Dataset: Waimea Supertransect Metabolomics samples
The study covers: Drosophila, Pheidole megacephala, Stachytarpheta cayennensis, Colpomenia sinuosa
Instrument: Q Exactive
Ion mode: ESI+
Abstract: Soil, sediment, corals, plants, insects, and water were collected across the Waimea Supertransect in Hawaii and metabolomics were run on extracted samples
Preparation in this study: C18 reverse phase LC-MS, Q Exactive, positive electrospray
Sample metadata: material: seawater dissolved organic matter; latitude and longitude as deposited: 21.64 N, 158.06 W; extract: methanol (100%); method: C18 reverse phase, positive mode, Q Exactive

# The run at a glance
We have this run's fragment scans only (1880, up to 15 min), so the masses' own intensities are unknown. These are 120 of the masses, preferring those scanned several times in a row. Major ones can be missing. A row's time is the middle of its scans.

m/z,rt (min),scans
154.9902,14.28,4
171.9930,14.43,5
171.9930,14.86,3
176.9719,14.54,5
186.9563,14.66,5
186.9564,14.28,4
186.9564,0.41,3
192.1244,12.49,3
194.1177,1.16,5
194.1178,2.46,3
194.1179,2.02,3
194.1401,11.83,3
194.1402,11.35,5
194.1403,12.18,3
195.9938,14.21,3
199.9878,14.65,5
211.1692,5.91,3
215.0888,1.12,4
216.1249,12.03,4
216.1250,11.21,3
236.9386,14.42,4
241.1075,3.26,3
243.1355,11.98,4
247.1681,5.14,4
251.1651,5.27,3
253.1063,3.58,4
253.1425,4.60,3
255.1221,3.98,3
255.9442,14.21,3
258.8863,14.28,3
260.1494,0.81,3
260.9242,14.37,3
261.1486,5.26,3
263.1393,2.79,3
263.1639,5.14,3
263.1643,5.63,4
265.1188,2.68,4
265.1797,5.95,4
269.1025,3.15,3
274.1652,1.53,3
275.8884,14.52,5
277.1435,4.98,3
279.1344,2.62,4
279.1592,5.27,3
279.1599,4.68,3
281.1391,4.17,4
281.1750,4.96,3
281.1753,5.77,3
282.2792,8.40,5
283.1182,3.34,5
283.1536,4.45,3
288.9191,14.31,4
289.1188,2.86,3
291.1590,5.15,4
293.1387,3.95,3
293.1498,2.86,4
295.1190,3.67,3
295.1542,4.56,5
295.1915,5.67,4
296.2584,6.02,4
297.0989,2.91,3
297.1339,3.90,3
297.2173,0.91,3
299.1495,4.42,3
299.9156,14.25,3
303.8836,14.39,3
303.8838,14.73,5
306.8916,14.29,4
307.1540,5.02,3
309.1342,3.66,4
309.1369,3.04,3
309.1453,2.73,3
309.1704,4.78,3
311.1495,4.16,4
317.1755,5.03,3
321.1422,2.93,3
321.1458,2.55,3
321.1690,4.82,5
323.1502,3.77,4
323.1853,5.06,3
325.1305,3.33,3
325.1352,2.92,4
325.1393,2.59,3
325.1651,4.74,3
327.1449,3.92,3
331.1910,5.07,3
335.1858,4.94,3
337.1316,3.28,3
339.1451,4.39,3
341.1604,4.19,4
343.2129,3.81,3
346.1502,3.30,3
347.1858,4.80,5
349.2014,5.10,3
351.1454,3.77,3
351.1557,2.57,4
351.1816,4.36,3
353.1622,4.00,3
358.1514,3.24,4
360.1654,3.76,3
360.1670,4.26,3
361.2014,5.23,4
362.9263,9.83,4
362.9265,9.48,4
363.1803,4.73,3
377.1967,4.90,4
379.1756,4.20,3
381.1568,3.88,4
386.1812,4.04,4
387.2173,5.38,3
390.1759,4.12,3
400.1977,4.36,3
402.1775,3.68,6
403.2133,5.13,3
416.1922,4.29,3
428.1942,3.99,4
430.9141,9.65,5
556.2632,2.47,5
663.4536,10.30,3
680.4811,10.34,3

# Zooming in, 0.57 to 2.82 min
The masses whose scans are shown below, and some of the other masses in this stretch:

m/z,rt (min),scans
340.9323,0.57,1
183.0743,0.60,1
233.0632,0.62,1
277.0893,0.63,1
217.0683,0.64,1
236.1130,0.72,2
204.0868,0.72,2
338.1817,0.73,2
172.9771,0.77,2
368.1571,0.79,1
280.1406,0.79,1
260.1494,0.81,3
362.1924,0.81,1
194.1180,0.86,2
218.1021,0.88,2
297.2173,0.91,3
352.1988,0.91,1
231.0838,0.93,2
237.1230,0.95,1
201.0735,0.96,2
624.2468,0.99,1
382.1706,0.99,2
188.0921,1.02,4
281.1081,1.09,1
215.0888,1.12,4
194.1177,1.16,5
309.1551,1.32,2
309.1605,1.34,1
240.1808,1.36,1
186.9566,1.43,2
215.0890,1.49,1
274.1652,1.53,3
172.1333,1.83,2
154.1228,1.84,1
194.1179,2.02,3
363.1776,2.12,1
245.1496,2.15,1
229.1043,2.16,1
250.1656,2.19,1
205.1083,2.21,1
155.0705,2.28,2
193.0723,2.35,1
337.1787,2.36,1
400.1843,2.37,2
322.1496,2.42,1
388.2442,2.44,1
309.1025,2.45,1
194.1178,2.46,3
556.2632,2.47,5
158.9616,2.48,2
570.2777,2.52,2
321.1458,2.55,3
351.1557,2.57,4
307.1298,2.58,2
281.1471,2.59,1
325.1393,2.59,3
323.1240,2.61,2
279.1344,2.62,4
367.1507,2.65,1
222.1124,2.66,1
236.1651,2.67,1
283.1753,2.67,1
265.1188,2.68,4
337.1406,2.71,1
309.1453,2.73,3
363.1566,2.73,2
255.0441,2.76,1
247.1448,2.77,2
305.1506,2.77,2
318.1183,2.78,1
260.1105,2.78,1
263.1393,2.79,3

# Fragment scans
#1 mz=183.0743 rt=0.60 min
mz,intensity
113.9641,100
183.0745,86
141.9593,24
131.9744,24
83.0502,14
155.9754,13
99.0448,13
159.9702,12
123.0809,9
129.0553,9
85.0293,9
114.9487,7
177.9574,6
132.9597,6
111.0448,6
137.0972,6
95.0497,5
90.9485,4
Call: Low-mass fragments fit 137.0972 C9H13O+, 129.0553 C6H9O3+, 99.0448 C5H7O2+, 85.0293 C4H5O2+, 83.0502 C5H7O+.

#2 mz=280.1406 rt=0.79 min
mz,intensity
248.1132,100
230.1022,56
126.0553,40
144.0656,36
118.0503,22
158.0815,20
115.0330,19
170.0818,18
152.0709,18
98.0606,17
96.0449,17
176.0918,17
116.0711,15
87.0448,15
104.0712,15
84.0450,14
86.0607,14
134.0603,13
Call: Likely formula C11H21NO7 ([M+H]+, ion C11H22NO7+).
Peak assignments:
- 248.1132 C10H18NO6+
- 230.1022 C10H16NO5+
- 176.0918 C7H14NO4+
- 170.0818 C8H12NO3+
- 158.0815 C7H12NO3+
- 152.0709 C8H10NO2+
- 144.0656 C6H10NO3+
- 134.0603 C8H8NO+
- 126.0553 C6H8NO2+
- 118.0503 C4H8NO3+
- 116.0711 C5H10NO2+
- 104.0712 C4H10NO2+
- 98.0606 C5H8NO+
- 96.0449 C5H6NO+
- 87.0448 C4H7O2+
- 86.0607 C4H8NO+
- 84.0450 C4H6NO+

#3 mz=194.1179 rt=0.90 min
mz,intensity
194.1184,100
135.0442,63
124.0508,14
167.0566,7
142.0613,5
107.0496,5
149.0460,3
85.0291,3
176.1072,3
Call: Ion formula C11H16NO2+; adduct and structure open.
Peak assignments:
- 194.1184 C11H16NO2+ (precursor)
- 176.1072 C11H14NO+
- 135.0442 C8H7O2+
- 107.0496 C7H7O+
- 85.0291 C4H5O2+

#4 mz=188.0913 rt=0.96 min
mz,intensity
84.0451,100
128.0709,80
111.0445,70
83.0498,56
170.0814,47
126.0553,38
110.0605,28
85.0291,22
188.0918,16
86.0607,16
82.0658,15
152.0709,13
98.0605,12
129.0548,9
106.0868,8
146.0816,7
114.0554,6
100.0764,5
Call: Ion formula C8H14NO4+; adduct and structure open.
Peak assignments:
- 188.0918 C8H14NO4+ (precursor)
- 170.0814 C8H12NO3+
- 152.0709 C8H10NO2+
- 146.0816 C6H12NO3+
- 129.0548 C6H9O3+
- 128.0709 C6H10NO2+
- 126.0553 C6H8NO2+
- 114.0554 C5H8NO2+
- 111.0445 C6H7O2+
- 110.0605 C6H8NO+
- 106.0868 C4H12NO2+
- 100.0764 C5H10NO+
- 98.0605 C5H8NO+
- 86.0607 C4H8NO+
- 85.0291 C4H5O2+
- 84.0451 C4H6NO+
- 83.0498 C5H7O+
- 82.0658 C5H8N+

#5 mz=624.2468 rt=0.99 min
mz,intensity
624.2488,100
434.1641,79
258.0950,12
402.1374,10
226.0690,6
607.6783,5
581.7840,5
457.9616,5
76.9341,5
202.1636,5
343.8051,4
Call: Candidate ion formulas, none certain: C30H42NO11S+, score 0.20.

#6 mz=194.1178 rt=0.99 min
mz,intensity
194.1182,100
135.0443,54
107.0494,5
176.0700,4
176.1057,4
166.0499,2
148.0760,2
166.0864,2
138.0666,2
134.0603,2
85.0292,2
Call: Ion formula C11H16NO2+; adduct and structure open.
Peak assignments:
- 194.1182 C11H16NO2+ (precursor)
- 135.0443 C8H7O2+
- 107.0494 C7H7O+

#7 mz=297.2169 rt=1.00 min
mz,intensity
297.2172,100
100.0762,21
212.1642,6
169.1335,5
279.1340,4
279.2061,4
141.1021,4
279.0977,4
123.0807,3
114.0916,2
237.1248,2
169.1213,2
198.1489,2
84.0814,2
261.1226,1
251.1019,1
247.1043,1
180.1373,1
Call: Ion C16H29N2O3+; neutral C16H28N2O3, RDBE 4; structure open.
Peak assignments:
- 297.2172 C16H29N2O3+ (precursor)
- 279.2061 C16H27N2O2+
- 212.1642 C12H22NO2+
- 198.1489 C11H20NO2+
- 169.1335 C9H17N2O+
- 141.1021 C7H13N2O+
- 123.0807 C8H11O+
- 114.0916 C6H12NO+
- 100.0762 C5H10NO+
- 84.0814 C5H10N+

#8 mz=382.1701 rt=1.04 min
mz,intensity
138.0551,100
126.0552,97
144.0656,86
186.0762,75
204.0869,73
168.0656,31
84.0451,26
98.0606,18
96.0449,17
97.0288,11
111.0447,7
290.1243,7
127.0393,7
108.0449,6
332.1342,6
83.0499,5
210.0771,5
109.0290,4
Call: Likely formula C15H27NO10 ([M+H]+, ion C15H28NO10+). Likely class: Organooxygen compounds.
Peak assignments:
- 332.1342 C14H22NO8+
- 290.1243 C12H20NO7+
- 210.0771 C10H12NO4+
- 204.0869 C8H14NO5+
- 186.0762 C8H12NO4+
- 168.0656 C8H10NO3+
- 144.0656 C6H10NO3+
- 138.0551 C7H8NO2+
- 127.0393 C6H7O3+
- 126.0552 C6H8NO2+
- 111.0447 C6H7O2+
- 109.0290 C6H5O2+
- 108.0449 C6H6NO+
- 98.0606 C5H8NO+
- 97.0288 C5H5O2+
- 96.0449 C5H6NO+
- 84.0451 C4H6NO+
- 83.0499 C5H7O+

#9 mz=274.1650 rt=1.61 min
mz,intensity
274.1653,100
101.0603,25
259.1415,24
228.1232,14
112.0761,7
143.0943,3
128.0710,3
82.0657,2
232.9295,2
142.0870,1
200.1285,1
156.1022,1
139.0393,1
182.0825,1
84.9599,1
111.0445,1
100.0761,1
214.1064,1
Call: Candidate ion formulas, none certain: C13H24NO5+, score 0.62. Top candidate: [M+H]+ of C13H23NO5. If C13H24NO5+: assigned product ions: 228.1232 C11H18NO4+, 200.1285 C10H18NO3+, 156.1022 C8H14NO2+, 142.0870 C7H12NO2+, 139.0393 C7H7O3+, 128.0710 C6H10NO2+, 112.0761 C6H10NO+, 101.0603 C5H9O2+, 82.0657 C5H8N+. Precursor loses C2H6O to 228.1232.

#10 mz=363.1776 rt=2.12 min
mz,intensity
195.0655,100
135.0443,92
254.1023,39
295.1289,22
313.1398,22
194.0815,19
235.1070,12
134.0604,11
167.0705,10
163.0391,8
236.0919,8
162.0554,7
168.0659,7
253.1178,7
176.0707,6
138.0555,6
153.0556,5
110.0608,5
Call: Likely formula C15H26N2O8 ([M+H]+, ion C15H27N2O8+).
Peak assignments:
- 313.1398 C14H21N2O6+
- 295.1289 C14H19N2O5+
- 254.1023 C12H16NO5+
- 253.1178 C12H17N2O4+
- 236.0919 C12H14NO4+
- 195.0655 C10H11O4+
- 194.0815 C10H12NO3+
- 176.0707 C10H10NO2+
- 168.0659 C8H10NO3+
- 167.0705 C9H11O3+
- 163.0391 C9H7O3+
- 162.0554 C9H8NO2+
- 153.0556 C8H9O3+
- 138.0555 C7H8NO2+
- 135.0443 C8H7O2+
- 134.0604 C8H8NO+
- 110.0608 C6H8NO+
Ranked candidates for C15H26N2O8 [M+H]+:
- COC(=O)C1(OC)CC(O)C(NC(C)=O)C(C(NC(C)=O)C(C)O)O1 (in silico) 0.14
- other 0.86

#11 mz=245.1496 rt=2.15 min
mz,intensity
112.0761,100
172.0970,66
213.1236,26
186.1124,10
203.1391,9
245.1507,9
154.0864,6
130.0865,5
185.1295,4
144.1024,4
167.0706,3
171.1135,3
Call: Ion formula C11H21N2O4+; adduct and structure open. Likely class: Carboxylic acids and derivatives.
Peak assignments:
- 245.1507 C11H21N2O4+ (precursor)
- 213.1236 C10H17N2O3+
- 203.1391 C9H19N2O3+
- 186.1124 C9H16NO3+
- 185.1295 C9H17N2O2+
- 172.0970 C8H14NO3+
- 154.0864 C8H12NO2+
- 130.0865 C6H12NO2+
- 112.0761 C6H10NO+

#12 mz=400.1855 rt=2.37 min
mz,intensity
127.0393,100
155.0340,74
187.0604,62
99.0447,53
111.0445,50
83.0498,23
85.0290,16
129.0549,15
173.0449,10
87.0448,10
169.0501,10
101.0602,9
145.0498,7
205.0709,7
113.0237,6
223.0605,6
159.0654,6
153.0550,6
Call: Low-mass fragments fit 113.0237 C5H5O3+, 99.0447 C5H7O2+, 87.0448 C4H7O2+, 85.0290 C4H5O2+, 83.0498 C5H7O+.

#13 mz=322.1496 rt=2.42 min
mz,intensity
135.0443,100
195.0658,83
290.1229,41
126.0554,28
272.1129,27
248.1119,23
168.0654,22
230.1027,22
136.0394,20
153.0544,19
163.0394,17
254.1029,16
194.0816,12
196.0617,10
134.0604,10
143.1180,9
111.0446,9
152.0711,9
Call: Likely formula C13H23NO8 ([M+H]+, ion C13H24NO8+). Likely class: Organooxygen compounds.
Peak assignments:
- 290.1229 C12H20NO7+
- 272.1129 C12H18NO6+
- 254.1029 C12H16NO5+
- 230.1027 C10H16NO5+
- 195.0658 C10H11O4+
- 194.0816 C10H12NO3+
- 168.0654 C8H10NO3+
- 163.0394 C9H7O3+
- 153.0544 C8H9O3+
- 152.0711 C8H10NO2+
- 136.0394 C7H6NO2+
- 135.0443 C8H7O2+
- 134.0604 C8H8NO+
- 126.0554 C6H8NO2+
- 111.0446 C6H7O2+

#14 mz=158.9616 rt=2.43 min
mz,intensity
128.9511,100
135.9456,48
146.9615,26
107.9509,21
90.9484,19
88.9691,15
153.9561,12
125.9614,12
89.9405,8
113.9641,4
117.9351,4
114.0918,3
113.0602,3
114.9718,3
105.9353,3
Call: Reads as salt cluster ion.

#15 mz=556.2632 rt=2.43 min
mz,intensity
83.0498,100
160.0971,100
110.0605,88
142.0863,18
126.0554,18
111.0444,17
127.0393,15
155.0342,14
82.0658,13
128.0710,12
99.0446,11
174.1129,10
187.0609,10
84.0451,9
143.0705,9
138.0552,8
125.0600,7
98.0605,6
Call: Low-mass fragments fit 99.0446 C5H7O2+, 84.0451 C4H6NO+, 83.0498 C5H7O+, 82.0658 C5H8N+.

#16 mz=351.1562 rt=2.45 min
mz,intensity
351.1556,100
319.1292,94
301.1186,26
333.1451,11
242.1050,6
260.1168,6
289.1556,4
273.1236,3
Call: Likely formula C17H22N2O6 ([M+H]+, ion C17H23N2O6+).
Peak assignments:
- 351.1556 C17H23N2O6+ (precursor)
- 333.1451 C17H21N2O5+
- 319.1292 C16H19N2O5+
- 301.1186 C16H17N2O4+

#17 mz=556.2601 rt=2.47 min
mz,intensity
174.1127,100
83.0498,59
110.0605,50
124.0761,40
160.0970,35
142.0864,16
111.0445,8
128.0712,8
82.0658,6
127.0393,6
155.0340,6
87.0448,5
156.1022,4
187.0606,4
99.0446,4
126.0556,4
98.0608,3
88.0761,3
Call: Best ion formula, uncertain: C23H42NO14+. This scan alone may not settle the call.
Peak assignments:
- 174.1127 C8H16NO3+
- 160.0970 C7H14NO3+
- 156.1022 C8H14NO2+
- 155.0340 C7H7O4+
- 142.0864 C7H12NO2+
- 128.0712 C6H10NO2+
- 127.0393 C6H7O3+
- 124.0761 C7H10NO+
- 111.0445 C6H7O2+
- 110.0605 C6H8NO+
- 87.0448 C4H7O2+
- 83.0498 C5H7O+
- 82.0658 C5H8N+

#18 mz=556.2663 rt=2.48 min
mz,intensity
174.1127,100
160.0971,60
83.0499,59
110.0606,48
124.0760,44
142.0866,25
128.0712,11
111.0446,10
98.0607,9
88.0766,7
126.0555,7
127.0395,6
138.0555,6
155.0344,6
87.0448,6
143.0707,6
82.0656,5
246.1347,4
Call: Candidate ion formulas, none certain: C27H43NO9P+, score 0.20. Low-mass fragments fit 98.0607 C5H8NO+, 88.0766 C4H10NO+, 87.0448 C4H7O2+, 83.0499 C5H7O+, 82.0656 C5H8N+.

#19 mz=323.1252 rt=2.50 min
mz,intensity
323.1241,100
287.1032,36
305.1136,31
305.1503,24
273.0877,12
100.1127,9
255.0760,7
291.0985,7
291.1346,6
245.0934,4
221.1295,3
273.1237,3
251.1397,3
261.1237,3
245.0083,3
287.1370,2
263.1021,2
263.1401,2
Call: Likely formula C15H18N2O6 ([M+H]+, ion C15H19N2O6+).
Peak assignments:
- 323.1241 C15H19N2O6+ (precursor)
- 305.1136 C15H17N2O5+
- 291.0985 C14H15N2O5+
- 287.1032 C15H15N2O4+
- 273.0877 C14H13N2O4+
- 263.1021 C13H15N2O4+
- 261.1237 C14H17N2O3+
- 255.0760 C14H11N2O3+
- 251.1397 C13H19N2O3+
- 245.0934 C13H13N2O3+
- 221.1295 C12H17N2O2+
- 100.1127 C6H14N+

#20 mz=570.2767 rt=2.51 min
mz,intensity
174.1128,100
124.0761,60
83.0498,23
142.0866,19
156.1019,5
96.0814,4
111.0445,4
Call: Candidate ion formulas, none certain: C24H44NO14+, score 0.23. Low-mass fragments fit 83.0498 C5H7O+.

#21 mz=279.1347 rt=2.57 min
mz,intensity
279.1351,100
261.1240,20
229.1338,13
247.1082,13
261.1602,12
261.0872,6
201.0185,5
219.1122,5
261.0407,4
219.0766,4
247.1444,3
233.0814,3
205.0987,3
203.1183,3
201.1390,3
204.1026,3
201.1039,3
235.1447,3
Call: Ion formula C14H19N2O4+; adduct and structure open. This scan alone may not settle the call.
Peak assignments:
- 279.1351 C14H19N2O4+ (precursor)
- 261.1240 C14H17N2O3+
- 247.1082 C13H15N2O3+
- 235.1447 C13H19N2O2+
- 233.0814 C13H13O4+
- 219.0766 C11H11N2O3+
- 205.0987 C11H13N2O2+
- 204.1026 C12H14NO2+
- 203.1183 C12H15N2O+
- 201.1390 C13H17N2+
- 201.1039 C12H13N2O+

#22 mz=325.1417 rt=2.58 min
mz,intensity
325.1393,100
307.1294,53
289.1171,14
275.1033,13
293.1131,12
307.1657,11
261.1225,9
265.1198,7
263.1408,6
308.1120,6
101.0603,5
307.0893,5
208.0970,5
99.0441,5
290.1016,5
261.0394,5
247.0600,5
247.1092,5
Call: Best ion formula, uncertain: C15H21N2O6+. This scan alone may not settle the call.
Peak assignments:
- 325.1393 C15H21N2O6+ (precursor)
- 307.1294 C15H19N2O5+
- 293.1131 C14H17N2O5+
- 275.1033 C14H15N2O4+
- 265.1198 C13H17N2O4+
- 263.1408 C14H19N2O3+
- 247.1092 C13H15N2O3+
- 247.0600 C13H11O5+
- 208.0970 C11H14NO3+
- 101.0603 C5H9O2+
- 99.0441 C5H7O2+

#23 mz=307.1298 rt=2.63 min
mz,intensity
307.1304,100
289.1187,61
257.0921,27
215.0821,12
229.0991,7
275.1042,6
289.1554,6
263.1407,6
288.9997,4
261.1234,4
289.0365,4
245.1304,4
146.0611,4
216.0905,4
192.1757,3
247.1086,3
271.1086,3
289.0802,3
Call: Likely formula C15H18N2O5 ([M+H]+, ion C15H19N2O5+). This scan alone may not settle the call.
Peak assignments:
- 307.1304 C15H19N2O5+ (precursor)
- 289.1187 C15H17N2O4+
- 275.1042 C14H15N2O4+
- 271.1086 C15H15N2O3+
- 263.1407 C14H19N2O3+
- 261.1234 C14H17N2O3+
- 257.0921 C14H13N2O3+
- 247.1086 C13H15N2O3+
- 245.1304 C14H17N2O2+
- 229.0991 C13H13N2O2+
- 215.0821 C12H11N2O2+
- 146.0611 C9H8NO+
Ranked candidates for C15H18N2O5 [M+H]+:
- O=C(O)CCC(NCCc1c[nH]c2ccc(O)cc12)C(=O)O (in silico) 0.10
- CC(O)C(NC(Cc1c[nH]c2ccccc12)C(=O)O)C(=O)O 0.06
- other 0.84

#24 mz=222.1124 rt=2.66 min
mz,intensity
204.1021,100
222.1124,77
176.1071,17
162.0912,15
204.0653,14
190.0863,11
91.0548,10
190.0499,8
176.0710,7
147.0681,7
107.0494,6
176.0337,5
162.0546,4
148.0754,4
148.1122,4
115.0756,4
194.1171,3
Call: Ion formula C12H16NO3+; adduct and structure open. This scan alone may not settle the call.
Peak assignments:
- 222.1124 C12H16NO3+ (precursor)
- 204.1021 C12H14NO2+
- 190.0863 C11H12NO2+
- 176.1071 C11H14NO+
- 176.0710 C10H10NO2+
- 162.0912 C10H12NO+
- 162.0546 C9H8NO2+
- 107.0494 C7H7O+
- 91.0548 C7H7+

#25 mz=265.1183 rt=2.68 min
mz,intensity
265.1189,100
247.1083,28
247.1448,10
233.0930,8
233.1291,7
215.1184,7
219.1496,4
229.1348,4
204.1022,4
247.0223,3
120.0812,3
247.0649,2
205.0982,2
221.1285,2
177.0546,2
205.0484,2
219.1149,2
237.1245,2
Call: Likely formula C13H16N2O4 ([M+H]+, ion C13H17N2O4+).
Peak assignments:
- 265.1189 C13H17N2O4+ (precursor)
- 247.1083 C13H15N2O3+
- 237.1245 C12H17N2O3+
- 233.0930 C12H13N2O3+
- 221.1285 C12H17N2O2+
- 219.1149 C12H15N2O2+
- 205.0982 C11H13N2O2+
- 204.1022 C12H14NO2+
- 177.0546 C10H9O3+
- 120.0812 C8H10N+

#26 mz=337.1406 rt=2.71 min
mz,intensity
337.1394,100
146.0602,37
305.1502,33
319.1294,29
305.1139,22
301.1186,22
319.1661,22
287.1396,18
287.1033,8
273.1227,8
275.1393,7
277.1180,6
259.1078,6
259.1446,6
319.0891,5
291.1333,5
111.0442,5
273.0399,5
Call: Likely formula C16H20N2O6 ([M+H]+, ion C16H21N2O6+).
Peak assignments:
- 337.1394 C16H21N2O6+ (precursor)
- 319.1294 C16H19N2O5+
- 305.1139 C15H17N2O5+
- 301.1186 C16H17N2O4+
- 291.1333 C15H19N2O4+
- 287.1033 C15H15N2O4+
- 277.1180 C14H17N2O4+
- 275.1393 C15H19N2O3+
- 273.1227 C12H19NO6+•
- 259.1446 C15H19N2O2+
- 259.1078 C14H15N2O3+
- 146.0602 C9H8NO+
- 111.0442 C6H7O2+

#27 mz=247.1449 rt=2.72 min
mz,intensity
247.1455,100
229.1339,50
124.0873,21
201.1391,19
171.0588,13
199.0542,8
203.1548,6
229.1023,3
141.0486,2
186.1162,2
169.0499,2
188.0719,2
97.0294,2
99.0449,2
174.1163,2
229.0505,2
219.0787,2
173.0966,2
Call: Best ion formula, uncertain: C14H19N2O2+. This scan alone may not settle the call.
Peak assignments:
- 247.1455 C14H19N2O2+ (precursor)
- 229.1339 C14H17N2O+
- 203.1548 C13H19N2+
- 201.1391 C13H17N2+
- 188.0719 C11H10NO2+

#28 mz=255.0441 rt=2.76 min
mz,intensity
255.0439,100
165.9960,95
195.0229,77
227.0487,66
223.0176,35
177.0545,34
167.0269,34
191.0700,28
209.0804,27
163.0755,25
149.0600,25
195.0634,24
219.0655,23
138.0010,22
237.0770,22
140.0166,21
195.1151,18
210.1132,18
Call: Candidate ion formulas, none certain: C10H11N2O4S+, score 0.18. Precursor loses C2H4O2 to 195.0229.

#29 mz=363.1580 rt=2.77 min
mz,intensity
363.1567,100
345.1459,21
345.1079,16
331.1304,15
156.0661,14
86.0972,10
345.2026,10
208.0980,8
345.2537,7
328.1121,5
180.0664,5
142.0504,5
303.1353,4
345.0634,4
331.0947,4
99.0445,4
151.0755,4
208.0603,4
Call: Low-mass fragments fit 142.0504 C6H8NO3+, 86.0972 C5H12N+.

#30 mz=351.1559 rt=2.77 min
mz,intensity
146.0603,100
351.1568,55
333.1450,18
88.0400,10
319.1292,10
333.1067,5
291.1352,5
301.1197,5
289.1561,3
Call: Likely calcium adduct ion: CaC14H28N2O4Na+.

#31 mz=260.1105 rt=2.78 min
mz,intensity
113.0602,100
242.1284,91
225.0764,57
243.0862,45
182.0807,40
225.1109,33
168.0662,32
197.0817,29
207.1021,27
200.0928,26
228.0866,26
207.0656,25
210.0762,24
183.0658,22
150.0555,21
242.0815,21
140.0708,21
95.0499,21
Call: Low-mass fragments fit 95.0499 C6H7O+.

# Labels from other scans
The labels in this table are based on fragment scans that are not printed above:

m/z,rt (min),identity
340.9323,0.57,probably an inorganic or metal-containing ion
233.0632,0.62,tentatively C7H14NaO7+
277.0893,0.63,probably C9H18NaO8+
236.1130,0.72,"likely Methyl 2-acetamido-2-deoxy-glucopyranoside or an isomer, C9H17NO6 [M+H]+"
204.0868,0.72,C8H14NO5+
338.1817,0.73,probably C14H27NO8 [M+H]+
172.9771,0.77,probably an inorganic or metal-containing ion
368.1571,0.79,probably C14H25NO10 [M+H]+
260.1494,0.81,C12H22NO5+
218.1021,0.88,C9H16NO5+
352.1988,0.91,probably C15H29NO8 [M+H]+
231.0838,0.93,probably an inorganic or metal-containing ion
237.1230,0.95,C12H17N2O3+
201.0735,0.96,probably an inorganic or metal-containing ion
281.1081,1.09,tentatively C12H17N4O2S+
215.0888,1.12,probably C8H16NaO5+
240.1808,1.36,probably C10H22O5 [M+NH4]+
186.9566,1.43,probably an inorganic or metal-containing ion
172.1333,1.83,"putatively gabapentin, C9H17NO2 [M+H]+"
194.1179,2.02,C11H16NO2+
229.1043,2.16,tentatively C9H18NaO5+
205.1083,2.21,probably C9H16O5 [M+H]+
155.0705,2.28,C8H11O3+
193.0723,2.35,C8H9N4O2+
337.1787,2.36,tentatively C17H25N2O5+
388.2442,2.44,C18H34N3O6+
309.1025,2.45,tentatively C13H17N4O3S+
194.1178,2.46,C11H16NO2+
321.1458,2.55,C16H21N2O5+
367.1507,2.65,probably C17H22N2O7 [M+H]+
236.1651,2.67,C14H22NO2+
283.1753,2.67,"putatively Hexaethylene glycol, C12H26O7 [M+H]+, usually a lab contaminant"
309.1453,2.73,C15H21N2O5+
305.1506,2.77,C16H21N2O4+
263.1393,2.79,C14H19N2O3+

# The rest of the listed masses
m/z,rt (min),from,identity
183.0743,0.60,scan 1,unlabelled
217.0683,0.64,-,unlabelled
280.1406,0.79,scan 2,probably C11H21NO7 [M+H]+
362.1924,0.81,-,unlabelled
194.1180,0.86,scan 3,C11H16NO2+
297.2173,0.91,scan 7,C16H29N2O3+
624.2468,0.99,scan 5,unlabelled
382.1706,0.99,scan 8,probably C15H27NO10 [M+H]+
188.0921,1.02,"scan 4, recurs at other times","C8H14NO4+ (perhaps background, or a peak's tail)"
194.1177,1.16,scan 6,C11H16NO2+
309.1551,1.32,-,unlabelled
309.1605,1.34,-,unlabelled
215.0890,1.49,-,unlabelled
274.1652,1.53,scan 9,unlabelled
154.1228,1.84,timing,probably [M+H-H2O]+ of the molecule that gives 172.1333 (putatively gabapentin)
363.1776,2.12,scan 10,probably C15H26N2O8 [M+H]+
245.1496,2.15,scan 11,C11H21N2O4+
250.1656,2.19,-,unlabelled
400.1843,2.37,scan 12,unlabelled
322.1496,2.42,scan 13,probably C13H23NO8 [M+H]+
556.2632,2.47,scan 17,tentatively C23H42NO14+
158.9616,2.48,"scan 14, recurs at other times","probably a salt cluster ion (perhaps background, or a peak's tail)"
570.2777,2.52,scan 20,unlabelled
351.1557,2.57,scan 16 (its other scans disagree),probably C17H22N2O6 [M+H]+
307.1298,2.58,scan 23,probably C15H18N2O5 [M+H]+
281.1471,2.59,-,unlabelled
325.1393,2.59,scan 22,tentatively C15H21N2O6+
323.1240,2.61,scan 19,probably C15H18N2O6 [M+H]+
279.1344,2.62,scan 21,probably C14H19N2O4+
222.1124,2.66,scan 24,probably C12H16NO3+
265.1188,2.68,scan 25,probably C13H16N2O4 [M+H]+
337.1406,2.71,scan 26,probably C16H20N2O6 [M+H]+
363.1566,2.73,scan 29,unlabelled
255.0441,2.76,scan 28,unlabelled
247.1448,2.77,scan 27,tentatively C14H19N2O2+
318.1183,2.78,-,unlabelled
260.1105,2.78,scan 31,unlabelled

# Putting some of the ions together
- At 1.83 min, 2 masses probably come from one molecule, putatively gabapentin (C9H17NO2): 172.1333 [M+H]+ and 154.1228 [M+H-H2O]+.